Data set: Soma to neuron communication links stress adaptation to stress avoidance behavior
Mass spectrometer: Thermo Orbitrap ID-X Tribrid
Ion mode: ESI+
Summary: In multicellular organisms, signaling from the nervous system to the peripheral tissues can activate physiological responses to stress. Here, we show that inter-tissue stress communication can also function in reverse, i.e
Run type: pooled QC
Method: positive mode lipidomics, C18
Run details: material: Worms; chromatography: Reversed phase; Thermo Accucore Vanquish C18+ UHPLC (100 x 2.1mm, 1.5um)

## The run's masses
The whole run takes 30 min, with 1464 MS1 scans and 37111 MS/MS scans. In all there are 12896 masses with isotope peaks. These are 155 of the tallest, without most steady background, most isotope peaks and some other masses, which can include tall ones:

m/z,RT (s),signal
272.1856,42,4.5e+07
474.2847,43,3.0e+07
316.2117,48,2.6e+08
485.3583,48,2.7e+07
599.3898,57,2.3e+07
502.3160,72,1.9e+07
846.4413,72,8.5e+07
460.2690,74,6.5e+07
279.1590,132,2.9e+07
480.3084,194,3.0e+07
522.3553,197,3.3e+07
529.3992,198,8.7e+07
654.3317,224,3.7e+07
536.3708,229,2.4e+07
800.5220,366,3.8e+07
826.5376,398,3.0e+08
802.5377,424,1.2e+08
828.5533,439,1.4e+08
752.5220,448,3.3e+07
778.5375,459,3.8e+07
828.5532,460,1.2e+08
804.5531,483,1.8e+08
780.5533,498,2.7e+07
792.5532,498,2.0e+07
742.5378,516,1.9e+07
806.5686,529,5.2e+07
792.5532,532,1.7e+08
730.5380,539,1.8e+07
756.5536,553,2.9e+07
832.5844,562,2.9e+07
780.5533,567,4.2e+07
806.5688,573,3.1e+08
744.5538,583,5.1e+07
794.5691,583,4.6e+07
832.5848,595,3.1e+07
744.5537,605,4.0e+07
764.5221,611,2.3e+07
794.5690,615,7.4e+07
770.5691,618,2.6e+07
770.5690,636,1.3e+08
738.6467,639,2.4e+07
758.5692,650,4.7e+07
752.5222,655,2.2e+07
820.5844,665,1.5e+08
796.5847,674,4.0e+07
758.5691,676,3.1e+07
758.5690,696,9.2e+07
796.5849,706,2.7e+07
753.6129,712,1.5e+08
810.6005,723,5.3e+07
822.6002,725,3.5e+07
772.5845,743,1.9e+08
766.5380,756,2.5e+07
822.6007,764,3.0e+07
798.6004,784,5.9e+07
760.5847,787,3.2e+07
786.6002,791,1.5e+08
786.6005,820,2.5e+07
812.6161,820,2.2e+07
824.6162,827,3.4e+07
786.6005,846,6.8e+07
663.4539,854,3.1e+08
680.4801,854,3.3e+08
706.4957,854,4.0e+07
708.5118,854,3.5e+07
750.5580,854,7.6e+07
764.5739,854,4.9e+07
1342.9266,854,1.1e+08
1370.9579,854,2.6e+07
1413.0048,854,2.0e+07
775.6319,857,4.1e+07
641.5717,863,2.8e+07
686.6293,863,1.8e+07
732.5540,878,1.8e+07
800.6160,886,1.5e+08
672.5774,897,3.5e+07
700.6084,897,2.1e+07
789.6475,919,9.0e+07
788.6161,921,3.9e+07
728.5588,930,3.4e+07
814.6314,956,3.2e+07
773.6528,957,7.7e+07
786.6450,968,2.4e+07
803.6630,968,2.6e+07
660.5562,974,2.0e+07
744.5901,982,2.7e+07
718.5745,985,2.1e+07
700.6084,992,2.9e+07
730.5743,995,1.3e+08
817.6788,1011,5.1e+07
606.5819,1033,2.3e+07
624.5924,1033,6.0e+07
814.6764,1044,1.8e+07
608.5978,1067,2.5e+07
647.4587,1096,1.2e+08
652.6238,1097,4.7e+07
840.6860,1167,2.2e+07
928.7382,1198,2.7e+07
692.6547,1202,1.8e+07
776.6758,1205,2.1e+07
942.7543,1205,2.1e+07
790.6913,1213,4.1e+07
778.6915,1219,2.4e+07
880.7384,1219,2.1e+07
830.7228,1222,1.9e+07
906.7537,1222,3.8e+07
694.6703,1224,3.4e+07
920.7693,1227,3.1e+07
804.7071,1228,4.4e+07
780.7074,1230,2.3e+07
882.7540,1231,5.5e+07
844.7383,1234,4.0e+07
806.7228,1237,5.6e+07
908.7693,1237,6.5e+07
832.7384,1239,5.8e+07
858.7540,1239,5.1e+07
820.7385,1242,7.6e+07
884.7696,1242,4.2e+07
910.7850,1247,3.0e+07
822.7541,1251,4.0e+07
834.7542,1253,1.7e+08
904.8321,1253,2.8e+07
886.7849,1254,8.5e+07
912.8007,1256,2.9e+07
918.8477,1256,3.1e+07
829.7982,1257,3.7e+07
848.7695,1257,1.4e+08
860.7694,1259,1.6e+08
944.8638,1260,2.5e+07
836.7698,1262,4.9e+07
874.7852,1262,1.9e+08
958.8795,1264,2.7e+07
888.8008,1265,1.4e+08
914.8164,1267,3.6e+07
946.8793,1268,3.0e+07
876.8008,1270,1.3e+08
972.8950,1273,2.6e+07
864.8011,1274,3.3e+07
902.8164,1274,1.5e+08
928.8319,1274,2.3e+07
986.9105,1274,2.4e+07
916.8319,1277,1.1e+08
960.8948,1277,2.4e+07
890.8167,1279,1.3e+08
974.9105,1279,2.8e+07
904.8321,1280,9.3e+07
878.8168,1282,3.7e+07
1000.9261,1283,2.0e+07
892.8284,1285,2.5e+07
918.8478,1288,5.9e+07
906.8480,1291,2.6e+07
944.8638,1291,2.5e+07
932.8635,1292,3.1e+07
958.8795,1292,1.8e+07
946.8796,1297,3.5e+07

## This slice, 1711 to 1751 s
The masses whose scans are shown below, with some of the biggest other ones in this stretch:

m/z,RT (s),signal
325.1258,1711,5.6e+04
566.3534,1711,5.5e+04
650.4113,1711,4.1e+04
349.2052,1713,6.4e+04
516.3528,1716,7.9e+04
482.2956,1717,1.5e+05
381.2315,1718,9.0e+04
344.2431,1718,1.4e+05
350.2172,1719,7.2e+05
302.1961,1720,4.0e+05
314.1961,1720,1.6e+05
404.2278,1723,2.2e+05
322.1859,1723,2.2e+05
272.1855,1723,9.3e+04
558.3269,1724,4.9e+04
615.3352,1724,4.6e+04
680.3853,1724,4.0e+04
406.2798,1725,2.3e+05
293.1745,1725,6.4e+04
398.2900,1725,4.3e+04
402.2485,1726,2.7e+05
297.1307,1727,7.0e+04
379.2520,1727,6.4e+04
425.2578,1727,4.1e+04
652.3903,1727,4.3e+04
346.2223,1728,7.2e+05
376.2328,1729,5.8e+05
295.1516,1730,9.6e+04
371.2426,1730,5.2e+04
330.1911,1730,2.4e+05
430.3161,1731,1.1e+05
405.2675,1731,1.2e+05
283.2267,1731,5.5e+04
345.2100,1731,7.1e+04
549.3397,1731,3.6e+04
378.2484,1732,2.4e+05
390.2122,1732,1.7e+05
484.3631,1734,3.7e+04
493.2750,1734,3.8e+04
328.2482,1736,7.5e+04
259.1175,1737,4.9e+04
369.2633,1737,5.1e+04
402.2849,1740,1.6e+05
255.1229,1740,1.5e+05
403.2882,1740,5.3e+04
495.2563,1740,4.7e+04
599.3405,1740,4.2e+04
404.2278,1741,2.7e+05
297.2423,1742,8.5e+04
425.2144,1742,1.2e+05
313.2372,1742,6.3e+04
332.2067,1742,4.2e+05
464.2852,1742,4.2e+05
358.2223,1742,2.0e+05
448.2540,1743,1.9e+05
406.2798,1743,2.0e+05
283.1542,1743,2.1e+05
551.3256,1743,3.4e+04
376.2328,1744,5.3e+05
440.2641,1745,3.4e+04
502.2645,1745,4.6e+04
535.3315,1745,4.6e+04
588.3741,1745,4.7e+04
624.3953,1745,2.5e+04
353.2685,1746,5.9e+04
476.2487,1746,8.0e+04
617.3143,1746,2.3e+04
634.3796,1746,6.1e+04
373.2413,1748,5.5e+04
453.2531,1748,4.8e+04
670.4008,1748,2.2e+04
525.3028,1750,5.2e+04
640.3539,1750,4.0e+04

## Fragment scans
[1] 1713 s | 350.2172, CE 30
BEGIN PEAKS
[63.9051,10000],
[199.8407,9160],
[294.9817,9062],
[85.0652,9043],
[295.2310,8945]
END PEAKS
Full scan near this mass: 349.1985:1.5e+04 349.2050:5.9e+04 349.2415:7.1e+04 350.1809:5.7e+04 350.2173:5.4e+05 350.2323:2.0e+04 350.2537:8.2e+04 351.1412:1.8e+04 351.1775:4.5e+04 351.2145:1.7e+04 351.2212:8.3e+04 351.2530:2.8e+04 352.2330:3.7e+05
Ion formula C16H32NO7+; adduct and structure open. This scan alone may not settle the call. Some main peaks are unassigned, so the spectrum may be mixed.

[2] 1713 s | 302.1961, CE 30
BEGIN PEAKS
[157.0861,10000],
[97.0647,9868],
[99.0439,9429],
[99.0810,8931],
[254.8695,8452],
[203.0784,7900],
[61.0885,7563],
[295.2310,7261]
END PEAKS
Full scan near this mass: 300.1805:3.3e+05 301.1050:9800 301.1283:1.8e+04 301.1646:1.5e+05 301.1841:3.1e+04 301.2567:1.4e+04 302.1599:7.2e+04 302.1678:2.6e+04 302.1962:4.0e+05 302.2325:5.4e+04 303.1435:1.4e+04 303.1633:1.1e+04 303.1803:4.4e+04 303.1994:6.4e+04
Tentative composition C15H28NO5+. Estimated probability 0.86.
Assigned peaks: 157.0861 = C8H13O3+; 99.0810 = C6H11O+; 99.0439 = C5H7O2+; 97.0647 = C6H9O+

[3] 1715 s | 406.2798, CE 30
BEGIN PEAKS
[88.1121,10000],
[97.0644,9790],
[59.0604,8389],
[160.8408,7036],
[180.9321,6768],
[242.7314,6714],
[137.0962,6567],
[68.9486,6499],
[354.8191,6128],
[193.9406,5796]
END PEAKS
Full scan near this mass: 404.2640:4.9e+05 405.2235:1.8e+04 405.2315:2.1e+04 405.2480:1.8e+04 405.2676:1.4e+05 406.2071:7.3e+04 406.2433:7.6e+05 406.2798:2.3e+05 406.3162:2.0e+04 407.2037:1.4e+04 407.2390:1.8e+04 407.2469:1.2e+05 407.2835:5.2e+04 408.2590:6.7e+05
Tentative composition C20H40NO7+. This scan alone may not settle the call. Some main peaks are unassigned, so the spectrum may be mixed. The spectrum may be mixed.

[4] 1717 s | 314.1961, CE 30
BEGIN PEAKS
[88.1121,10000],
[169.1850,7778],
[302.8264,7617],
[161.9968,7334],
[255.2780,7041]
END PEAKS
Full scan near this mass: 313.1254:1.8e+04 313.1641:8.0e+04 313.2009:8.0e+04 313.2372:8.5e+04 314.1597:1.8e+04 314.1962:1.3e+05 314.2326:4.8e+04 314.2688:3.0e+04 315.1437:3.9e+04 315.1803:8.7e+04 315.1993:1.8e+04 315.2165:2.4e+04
Tentative composition C16H28NO5+. This ion alone may not settle the call. Some main peaks are unassigned, so the spectrum may be mixed.

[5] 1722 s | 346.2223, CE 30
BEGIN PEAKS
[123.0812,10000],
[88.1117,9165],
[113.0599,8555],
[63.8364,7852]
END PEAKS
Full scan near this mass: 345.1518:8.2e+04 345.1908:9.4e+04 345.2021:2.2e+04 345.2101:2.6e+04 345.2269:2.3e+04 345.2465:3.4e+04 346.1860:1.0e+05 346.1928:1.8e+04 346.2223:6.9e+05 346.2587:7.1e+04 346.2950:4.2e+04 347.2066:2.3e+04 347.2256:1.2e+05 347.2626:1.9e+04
Tentative composition C17H32NO6+. This scan alone may not settle the call. Estimated probability 0.89.
Assigned peaks: 123.0812 = C8H11O+; 113.0599 = C6H9O2+; 88.1117 = C5H14N+

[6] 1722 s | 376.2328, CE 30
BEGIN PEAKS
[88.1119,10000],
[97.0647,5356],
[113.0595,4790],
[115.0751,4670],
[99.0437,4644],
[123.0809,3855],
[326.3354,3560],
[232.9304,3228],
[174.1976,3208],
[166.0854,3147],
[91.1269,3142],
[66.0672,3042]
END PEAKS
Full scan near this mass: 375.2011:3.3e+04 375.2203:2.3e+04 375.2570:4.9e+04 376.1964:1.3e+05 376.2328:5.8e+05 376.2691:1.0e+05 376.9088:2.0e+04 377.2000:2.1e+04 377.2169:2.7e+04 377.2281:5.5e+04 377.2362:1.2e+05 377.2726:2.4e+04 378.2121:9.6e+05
Tentative composition C18H34NO7+. Estimated probability 0.67.
Assigned peaks: 166.0854 = C9H12NO2+; 123.0809 = C8H11O+; 115.0751 = C6H11O2+; 113.0595 = C6H9O2+; 99.0437 = C5H7O2+; 97.0647 = C6H9O+; 88.1119 = C5H14N+

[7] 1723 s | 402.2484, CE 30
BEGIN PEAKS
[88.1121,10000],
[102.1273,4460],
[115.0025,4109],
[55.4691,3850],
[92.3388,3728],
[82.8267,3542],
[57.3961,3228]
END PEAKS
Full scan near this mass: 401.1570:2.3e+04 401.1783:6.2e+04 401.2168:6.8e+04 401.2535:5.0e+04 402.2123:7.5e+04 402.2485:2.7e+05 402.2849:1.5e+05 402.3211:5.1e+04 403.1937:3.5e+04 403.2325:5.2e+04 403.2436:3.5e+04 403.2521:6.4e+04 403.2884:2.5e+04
Ion formula C20H36NO7+; adduct and structure open. This ion alone may not settle the call. Estimated probability 0.91. The spectrum may be mixed.
Assigned peaks: 115.0025 = C4H3O4+; 102.1273 = C6H16N+; 88.1121 = C5H14N+

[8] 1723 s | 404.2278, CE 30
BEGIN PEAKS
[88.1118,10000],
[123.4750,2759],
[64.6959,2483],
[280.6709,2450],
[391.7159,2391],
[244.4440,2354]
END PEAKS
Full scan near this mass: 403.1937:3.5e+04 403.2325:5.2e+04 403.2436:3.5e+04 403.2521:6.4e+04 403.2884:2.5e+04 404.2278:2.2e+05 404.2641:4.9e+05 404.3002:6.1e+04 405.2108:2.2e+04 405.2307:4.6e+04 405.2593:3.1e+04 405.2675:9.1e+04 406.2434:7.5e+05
Tentative composition C19H34NO8+. This scan alone may not settle the call. Some main peaks are unassigned, so the spectrum may be mixed. The spectrum may be mixed.

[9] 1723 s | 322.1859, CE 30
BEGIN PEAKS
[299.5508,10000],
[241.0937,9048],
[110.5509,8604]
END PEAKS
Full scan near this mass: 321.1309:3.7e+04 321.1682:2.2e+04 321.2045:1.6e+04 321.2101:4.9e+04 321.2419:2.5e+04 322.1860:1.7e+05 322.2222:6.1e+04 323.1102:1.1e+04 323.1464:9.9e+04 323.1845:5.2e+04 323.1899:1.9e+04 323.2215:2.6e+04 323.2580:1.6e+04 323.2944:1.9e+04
Tentative composition C14H28NO7+. This scan alone may not settle the call. Some main peaks are unassigned, so the spectrum may be mixed.

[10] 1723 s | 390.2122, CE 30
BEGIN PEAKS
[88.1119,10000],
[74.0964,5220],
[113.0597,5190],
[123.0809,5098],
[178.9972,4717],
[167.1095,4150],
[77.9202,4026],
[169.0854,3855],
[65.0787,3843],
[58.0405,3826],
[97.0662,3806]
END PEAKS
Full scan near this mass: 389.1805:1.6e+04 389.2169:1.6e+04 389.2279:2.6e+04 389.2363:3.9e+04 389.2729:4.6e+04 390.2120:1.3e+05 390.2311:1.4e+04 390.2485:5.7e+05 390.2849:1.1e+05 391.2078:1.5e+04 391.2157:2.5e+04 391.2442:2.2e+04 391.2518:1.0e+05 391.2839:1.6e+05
Tentative composition C18H32NO8+. Estimated probability 0.62. The spectrum may be mixed.
Assigned peaks: 169.0854 = C9H13O3+; 123.0809 = C8H11O+; 113.0597 = C6H9O2+

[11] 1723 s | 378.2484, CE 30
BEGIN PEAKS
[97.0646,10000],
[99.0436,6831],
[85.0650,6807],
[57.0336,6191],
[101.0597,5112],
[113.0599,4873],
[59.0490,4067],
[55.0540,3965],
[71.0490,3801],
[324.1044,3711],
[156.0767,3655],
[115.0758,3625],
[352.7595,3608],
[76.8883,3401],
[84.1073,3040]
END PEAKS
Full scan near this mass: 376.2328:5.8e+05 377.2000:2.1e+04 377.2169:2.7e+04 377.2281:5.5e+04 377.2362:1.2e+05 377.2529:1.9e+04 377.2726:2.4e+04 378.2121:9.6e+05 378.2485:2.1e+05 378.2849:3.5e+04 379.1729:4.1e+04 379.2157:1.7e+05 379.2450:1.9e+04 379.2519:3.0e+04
Tentative composition C18H36NO7+. Estimated probability 0.54. The spectrum may be mixed.
Assigned peaks: 115.0758 = C6H11O2+; 113.0599 = C6H9O2+; 101.0597 = C5H9O2+; 99.0436 = C5H7O2+; 97.0646 = C6H9O+; 85.0650 = C5H9O+; 71.0490 = C4H7O+; 59.0490 = C3H7O+; 57.0336 = C3H5O+; 55.0540 = C4H7+

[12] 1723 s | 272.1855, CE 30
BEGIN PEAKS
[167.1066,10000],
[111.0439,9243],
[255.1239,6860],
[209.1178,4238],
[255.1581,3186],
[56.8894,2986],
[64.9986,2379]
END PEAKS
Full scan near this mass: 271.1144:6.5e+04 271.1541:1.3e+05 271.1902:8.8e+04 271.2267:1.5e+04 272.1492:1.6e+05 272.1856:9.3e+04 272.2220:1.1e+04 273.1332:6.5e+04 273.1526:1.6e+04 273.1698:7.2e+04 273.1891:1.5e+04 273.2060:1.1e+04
Ion formula C14H26NO4+; adduct and structure open. This scan alone may not settle the call. Estimated probability 0.93. The spectrum may be mixed.
Assigned peaks: 255.1581 = C14H23O4+ (loss of NH3); 209.1178 = C12H17O3+; 167.1066 = C10H15O2+; 111.0439 = C6H7O2+

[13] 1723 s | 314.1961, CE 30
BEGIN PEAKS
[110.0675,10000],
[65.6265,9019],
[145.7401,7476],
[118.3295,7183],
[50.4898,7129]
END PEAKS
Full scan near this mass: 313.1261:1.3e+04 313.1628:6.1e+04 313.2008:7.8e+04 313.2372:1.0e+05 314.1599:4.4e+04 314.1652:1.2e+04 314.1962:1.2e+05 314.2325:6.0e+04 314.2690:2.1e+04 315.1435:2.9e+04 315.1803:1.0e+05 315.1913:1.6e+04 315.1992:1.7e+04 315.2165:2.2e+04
Tentative composition C16H28NO5+. This ion alone may not settle the call. Some main peaks are unassigned, so the spectrum may be mixed. The spectrum may be mixed.

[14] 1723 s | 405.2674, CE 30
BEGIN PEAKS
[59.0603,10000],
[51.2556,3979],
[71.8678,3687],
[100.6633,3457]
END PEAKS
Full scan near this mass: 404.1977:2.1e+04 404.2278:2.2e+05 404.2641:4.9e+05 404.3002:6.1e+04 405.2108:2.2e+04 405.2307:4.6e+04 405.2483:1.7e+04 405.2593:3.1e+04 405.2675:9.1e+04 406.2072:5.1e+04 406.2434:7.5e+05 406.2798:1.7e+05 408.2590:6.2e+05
Tentative composition C20H38NO7+. What was isolated is the M+1 isotope of that ion. The spectrum may be mixed.

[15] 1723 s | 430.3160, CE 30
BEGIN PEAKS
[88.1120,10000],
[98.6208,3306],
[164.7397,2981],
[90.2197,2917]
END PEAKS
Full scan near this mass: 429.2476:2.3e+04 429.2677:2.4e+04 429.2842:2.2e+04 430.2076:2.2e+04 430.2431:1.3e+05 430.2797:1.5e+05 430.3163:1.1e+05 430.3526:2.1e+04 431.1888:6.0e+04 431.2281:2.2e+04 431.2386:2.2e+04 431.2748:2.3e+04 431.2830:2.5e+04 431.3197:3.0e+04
Tentative composition C23H44NO6+. This scan alone may not settle the call. Estimated probability 0.84. The spectrum may be mixed.
Assigned peaks: 88.1120 = C5H14N+

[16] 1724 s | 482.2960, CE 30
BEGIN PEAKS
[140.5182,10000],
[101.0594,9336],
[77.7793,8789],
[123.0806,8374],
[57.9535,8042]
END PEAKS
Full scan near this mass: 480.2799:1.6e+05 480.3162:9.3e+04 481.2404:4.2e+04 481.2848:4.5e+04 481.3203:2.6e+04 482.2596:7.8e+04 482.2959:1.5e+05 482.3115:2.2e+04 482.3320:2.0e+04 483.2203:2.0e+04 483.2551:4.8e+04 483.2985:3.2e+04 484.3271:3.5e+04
Tentative composition C22H44NO10+. This ion alone may not settle the call. Some main peaks are unassigned, so the spectrum may be mixed.

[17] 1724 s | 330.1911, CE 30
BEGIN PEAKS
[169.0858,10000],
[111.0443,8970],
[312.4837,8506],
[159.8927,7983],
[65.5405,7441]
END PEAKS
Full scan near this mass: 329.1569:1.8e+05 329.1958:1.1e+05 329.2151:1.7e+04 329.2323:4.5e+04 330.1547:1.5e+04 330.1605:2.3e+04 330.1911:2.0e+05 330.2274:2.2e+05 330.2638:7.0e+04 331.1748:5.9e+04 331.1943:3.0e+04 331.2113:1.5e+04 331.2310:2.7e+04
Ion formula C16H28NO6+; adduct and structure open. Some main peaks are unassigned, so the spectrum may be mixed. The spectrum may be mixed.

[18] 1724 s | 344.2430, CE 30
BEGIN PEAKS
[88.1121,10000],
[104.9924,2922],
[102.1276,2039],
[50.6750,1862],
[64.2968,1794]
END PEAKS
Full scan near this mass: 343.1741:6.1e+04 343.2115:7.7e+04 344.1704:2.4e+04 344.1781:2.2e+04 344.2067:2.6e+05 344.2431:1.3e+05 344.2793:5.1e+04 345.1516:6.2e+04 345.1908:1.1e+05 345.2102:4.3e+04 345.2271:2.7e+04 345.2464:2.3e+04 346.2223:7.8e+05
Tentative composition C18H34NO5+. This scan alone may not settle the call. Estimated probability 0.89. The spectrum may be mixed.
Assigned peaks: 102.1276 = C6H16N+; 88.1121 = C5H14N+

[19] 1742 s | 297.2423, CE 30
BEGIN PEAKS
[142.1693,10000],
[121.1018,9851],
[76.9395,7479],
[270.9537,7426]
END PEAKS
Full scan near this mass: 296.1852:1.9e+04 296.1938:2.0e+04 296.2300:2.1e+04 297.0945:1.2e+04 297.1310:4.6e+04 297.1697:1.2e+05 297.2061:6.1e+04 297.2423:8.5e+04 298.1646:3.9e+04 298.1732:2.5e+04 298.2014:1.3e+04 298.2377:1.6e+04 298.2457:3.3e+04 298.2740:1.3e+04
Ion formula C18H33O3+; adduct and structure open. This scan alone may not settle the call. Some main peaks are unassigned, so the spectrum may be mixed. The spectrum may be mixed.

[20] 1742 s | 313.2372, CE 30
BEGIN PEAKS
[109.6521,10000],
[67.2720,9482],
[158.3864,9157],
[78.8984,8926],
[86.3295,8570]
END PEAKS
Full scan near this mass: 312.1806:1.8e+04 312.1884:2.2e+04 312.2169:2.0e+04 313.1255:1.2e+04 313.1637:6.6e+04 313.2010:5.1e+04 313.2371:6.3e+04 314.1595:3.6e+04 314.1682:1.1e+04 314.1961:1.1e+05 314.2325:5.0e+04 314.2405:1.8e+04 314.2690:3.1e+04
Tentative composition C18H33O4+. This scan alone may not settle the call. Some main peaks are unassigned, so the spectrum may be mixed. The spectrum may be mixed.

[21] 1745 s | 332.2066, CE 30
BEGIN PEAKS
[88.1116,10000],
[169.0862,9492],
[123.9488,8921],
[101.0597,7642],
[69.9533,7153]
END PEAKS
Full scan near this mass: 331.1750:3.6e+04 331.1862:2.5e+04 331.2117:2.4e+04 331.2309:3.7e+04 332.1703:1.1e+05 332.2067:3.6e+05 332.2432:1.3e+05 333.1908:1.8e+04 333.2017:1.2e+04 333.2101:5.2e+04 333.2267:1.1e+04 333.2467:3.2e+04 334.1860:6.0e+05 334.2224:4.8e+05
Ion formula C16H30NO6+; adduct and structure open. This scan alone may not settle the call. Estimated probability 0.91.
Assigned peaks: 169.0862 = C9H13O3+; 101.0597 = C5H9O2+; 88.1116 = C5H14N+

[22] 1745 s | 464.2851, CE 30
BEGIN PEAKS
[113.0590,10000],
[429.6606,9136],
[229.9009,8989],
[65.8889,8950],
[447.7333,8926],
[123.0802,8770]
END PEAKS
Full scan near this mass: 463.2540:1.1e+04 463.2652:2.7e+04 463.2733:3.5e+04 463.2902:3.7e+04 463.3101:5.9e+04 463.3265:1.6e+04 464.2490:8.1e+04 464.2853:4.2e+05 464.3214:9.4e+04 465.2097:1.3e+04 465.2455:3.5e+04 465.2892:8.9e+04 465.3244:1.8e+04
Tentative composition C22H42NO9+. This scan alone may not settle the call. Some main peaks are unassigned, so the spectrum may be mixed.

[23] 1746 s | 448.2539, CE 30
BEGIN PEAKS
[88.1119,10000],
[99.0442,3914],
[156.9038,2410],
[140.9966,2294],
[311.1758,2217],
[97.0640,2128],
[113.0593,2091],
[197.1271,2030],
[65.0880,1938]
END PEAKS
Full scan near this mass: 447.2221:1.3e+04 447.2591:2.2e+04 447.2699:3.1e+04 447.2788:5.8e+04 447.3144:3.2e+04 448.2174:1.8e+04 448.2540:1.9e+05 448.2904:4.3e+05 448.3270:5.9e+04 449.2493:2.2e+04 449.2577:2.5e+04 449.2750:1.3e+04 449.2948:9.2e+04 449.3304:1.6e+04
Tentative composition C21H38NO9+. Estimated probability 0.57. The spectrum may be mixed.
Assigned peaks: 113.0593 = C6H9O2+; 99.0442 = C5H7O2+; 97.0640 = C6H9O+; 88.1119 = C5H14N+

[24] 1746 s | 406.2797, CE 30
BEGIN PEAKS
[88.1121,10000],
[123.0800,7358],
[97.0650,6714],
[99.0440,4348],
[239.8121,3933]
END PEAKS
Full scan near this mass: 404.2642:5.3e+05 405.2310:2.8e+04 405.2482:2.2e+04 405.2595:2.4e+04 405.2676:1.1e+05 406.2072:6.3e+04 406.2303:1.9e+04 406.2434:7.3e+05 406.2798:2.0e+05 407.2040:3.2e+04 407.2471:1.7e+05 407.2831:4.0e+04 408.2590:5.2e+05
Tentative composition C20H40NO7+. Estimated probability 0.83. The spectrum may be mixed.
Assigned peaks: 123.0800 = C8H11O+; 99.0440 = C5H7O2+; 97.0650 = C6H9O+; 88.1121 = C5H14N+

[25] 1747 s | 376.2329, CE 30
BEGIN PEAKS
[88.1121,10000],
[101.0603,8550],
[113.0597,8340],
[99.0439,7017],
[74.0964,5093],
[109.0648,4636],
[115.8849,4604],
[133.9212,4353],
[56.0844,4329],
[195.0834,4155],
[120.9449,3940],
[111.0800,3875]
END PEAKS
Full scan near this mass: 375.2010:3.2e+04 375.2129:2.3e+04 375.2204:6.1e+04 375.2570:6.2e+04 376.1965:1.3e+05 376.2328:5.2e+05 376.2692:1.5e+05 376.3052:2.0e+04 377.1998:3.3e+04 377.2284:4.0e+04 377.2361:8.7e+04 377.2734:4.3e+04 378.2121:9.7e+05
Tentative composition C18H34NO7+. This scan alone may not settle the call. Estimated probability 0.70.
Assigned peaks: 113.0597 = C6H9O2+; 111.0800 = C7H11O+; 109.0648 = C7H9O+; 101.0603 = C5H9O2+; 99.0439 = C5H7O2+; 88.1121 = C5H14N+; 74.0964 = C4H12N+

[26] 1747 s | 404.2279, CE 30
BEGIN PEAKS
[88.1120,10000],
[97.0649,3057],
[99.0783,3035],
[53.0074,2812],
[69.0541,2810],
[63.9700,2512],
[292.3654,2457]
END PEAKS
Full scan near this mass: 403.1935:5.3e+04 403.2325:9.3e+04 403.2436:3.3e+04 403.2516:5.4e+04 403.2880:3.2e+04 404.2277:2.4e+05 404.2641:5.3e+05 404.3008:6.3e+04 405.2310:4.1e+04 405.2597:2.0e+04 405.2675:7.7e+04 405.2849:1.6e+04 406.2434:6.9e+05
Tentative composition C19H34NO8+. This scan alone may not settle the call. The spectrum may be mixed.

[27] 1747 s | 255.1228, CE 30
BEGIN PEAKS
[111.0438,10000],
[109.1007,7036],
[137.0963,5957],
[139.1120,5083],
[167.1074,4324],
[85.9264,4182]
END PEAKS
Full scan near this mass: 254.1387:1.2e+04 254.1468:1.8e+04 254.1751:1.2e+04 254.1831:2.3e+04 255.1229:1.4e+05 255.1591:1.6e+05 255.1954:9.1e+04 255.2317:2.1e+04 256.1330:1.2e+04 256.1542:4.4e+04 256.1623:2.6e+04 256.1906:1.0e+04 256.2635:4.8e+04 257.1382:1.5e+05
Tentative composition C13H19O5+. This scan alone may not settle the call. Estimated probability 0.88. The spectrum may be mixed.
Assigned peaks: 139.1120 = C9H15O+; 137.0963 = C9H13O+; 111.0438 = C6H7O2+; 109.1007 = C8H13+

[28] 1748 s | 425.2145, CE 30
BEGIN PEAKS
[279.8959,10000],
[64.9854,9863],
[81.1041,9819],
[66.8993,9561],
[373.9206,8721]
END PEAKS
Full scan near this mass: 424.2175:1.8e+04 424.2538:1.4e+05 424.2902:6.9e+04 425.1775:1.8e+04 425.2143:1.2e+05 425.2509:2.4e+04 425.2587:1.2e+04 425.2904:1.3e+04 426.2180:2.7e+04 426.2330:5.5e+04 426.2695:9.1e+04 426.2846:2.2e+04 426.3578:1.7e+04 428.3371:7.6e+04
Tentative composition C20H34NaO8+. This ion alone may not settle the call. Some main peaks are unassigned, so the spectrum may be mixed.

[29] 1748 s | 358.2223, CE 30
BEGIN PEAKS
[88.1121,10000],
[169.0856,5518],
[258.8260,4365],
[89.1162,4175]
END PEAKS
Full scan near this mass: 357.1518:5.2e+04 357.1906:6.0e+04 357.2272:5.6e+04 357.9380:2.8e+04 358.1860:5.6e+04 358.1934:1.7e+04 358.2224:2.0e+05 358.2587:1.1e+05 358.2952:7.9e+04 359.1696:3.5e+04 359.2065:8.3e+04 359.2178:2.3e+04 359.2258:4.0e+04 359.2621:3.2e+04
Tentative composition C18H32NO6+. This scan alone may not settle the call. Estimated probability 0.85. The spectrum may be mixed.
Assigned peaks: 169.0856 = C9H13O3+; 88.1121 = C5H14N+

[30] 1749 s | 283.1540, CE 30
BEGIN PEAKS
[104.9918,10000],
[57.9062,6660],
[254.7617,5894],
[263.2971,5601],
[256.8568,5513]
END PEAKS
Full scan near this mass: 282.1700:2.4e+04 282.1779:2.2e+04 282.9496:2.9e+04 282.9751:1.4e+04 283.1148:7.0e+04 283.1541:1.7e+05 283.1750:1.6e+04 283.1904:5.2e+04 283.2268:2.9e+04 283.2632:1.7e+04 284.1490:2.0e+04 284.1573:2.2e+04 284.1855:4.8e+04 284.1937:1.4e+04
Tentative composition C15H23O5+. This ion alone may not settle the call. Some main peaks are unassigned, so the spectrum may be mixed. The spectrum may be mixed.

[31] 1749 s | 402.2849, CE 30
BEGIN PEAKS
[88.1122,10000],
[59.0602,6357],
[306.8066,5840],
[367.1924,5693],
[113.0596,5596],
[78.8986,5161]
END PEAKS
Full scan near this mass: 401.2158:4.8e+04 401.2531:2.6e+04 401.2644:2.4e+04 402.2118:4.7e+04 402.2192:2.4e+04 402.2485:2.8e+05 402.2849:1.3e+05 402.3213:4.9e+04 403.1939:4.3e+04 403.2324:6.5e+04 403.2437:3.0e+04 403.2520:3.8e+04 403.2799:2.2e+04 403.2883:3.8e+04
Tentative composition C21H40NO6+. Some main peaks are unassigned, so the spectrum may be mixed. The spectrum may be mixed.

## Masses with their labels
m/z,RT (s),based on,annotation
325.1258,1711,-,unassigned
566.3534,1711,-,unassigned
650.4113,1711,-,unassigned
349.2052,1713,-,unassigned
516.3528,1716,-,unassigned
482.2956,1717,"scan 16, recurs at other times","tentatively C22H44NO10+ (the spectrum may be mixed) (perhaps background, or a peak's tail)"
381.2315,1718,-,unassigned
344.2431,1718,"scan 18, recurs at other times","tentatively C18H34NO5+ (the spectrum may be mixed) (perhaps background, or a peak's tail)"
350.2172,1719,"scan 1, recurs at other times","probably C16H32NO7+ (the spectrum may be mixed) (perhaps background, or a peak's tail)"
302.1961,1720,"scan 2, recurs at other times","tentatively C15H28NO5+ (perhaps background, or a peak's tail)"
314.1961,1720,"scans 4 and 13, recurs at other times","tentatively C16H28NO5+ (the spectrum may be mixed) (perhaps background, or a peak's tail)"
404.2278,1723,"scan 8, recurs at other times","tentatively C19H34NO8+ (the spectrum may be mixed) (perhaps background, or a peak's tail)"
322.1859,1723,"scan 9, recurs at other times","tentatively C14H28NO7+ (the spectrum may be mixed) (perhaps background, or a peak's tail)"
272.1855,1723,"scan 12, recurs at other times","probably C14H26NO4+ (the spectrum may be mixed) (perhaps background, or a peak's tail)"
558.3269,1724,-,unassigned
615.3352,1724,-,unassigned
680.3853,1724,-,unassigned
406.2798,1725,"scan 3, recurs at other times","tentatively C20H40NO7+ (the spectrum may be mixed) (perhaps background, or a peak's tail)"
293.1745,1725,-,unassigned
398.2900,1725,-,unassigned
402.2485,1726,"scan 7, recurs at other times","probably C20H36NO7+ (the spectrum may be mixed) (perhaps background, or a peak's tail)"
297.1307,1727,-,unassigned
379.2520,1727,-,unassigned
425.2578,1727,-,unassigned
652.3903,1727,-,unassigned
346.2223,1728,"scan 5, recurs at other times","tentatively C17H32NO6+ (perhaps background, or a peak's tail)"
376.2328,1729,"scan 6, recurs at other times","tentatively C18H34NO7+ (perhaps background, or a peak's tail)"
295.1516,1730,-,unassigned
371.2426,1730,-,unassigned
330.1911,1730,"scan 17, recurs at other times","probably C16H28NO6+ (the spectrum may be mixed) (perhaps background, or a peak's tail)"
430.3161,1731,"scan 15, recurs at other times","tentatively C23H44NO6+ (the spectrum may be mixed) (perhaps background, or a peak's tail)"
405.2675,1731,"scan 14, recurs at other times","perhaps an isotope peak of C20H38NO7+ (perhaps background, or a peak's tail)"
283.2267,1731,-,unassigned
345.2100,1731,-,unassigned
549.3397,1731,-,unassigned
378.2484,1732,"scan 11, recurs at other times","tentatively C18H36NO7+ (the spectrum may be mixed) (perhaps background, or a peak's tail)"
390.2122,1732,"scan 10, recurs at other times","tentatively C18H32NO8+ (the spectrum may be mixed) (perhaps background, or a peak's tail)"
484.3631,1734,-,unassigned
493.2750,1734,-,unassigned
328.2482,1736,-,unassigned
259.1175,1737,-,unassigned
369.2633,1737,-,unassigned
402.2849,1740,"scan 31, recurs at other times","tentatively C21H40NO6+ (the spectrum may be mixed) (perhaps background, or a peak's tail)"
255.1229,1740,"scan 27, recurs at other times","tentatively C13H19O5+ (the spectrum may be mixed) (perhaps background, or a peak's tail)"
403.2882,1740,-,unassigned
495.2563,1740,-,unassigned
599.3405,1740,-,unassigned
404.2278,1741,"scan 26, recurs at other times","tentatively C19H34NO8+ (the spectrum may be mixed) (perhaps background, or a peak's tail)"
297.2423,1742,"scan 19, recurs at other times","probably C18H33O3+ (the spectrum may be mixed) (perhaps background, or a peak's tail)"
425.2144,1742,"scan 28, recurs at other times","tentatively C20H34NaO8+ (the spectrum may be mixed) (perhaps background, or a peak's tail)"
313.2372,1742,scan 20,tentatively C18H33O4+ (the spectrum may be mixed)
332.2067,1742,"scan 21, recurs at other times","probably C16H30NO6+ (perhaps background, or a peak's tail)"
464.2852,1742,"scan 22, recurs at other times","tentatively C22H42NO9+ (the spectrum may be mixed) (perhaps background, or a peak's tail)"
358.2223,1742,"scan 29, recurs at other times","tentatively C18H32NO6+ (the spectrum may be mixed) (perhaps background, or a peak's tail)"
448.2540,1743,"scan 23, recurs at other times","tentatively C21H38NO9+ (the spectrum may be mixed) (perhaps background, or a peak's tail)"
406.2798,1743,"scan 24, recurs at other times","tentatively C20H40NO7+ (the spectrum may be mixed) (perhaps background, or a peak's tail)"
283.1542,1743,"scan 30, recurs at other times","tentatively C15H23O5+ (the spectrum may be mixed) (perhaps background, or a peak's tail)"
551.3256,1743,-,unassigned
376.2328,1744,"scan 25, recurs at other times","tentatively C18H34NO7+ (perhaps background, or a peak's tail)"
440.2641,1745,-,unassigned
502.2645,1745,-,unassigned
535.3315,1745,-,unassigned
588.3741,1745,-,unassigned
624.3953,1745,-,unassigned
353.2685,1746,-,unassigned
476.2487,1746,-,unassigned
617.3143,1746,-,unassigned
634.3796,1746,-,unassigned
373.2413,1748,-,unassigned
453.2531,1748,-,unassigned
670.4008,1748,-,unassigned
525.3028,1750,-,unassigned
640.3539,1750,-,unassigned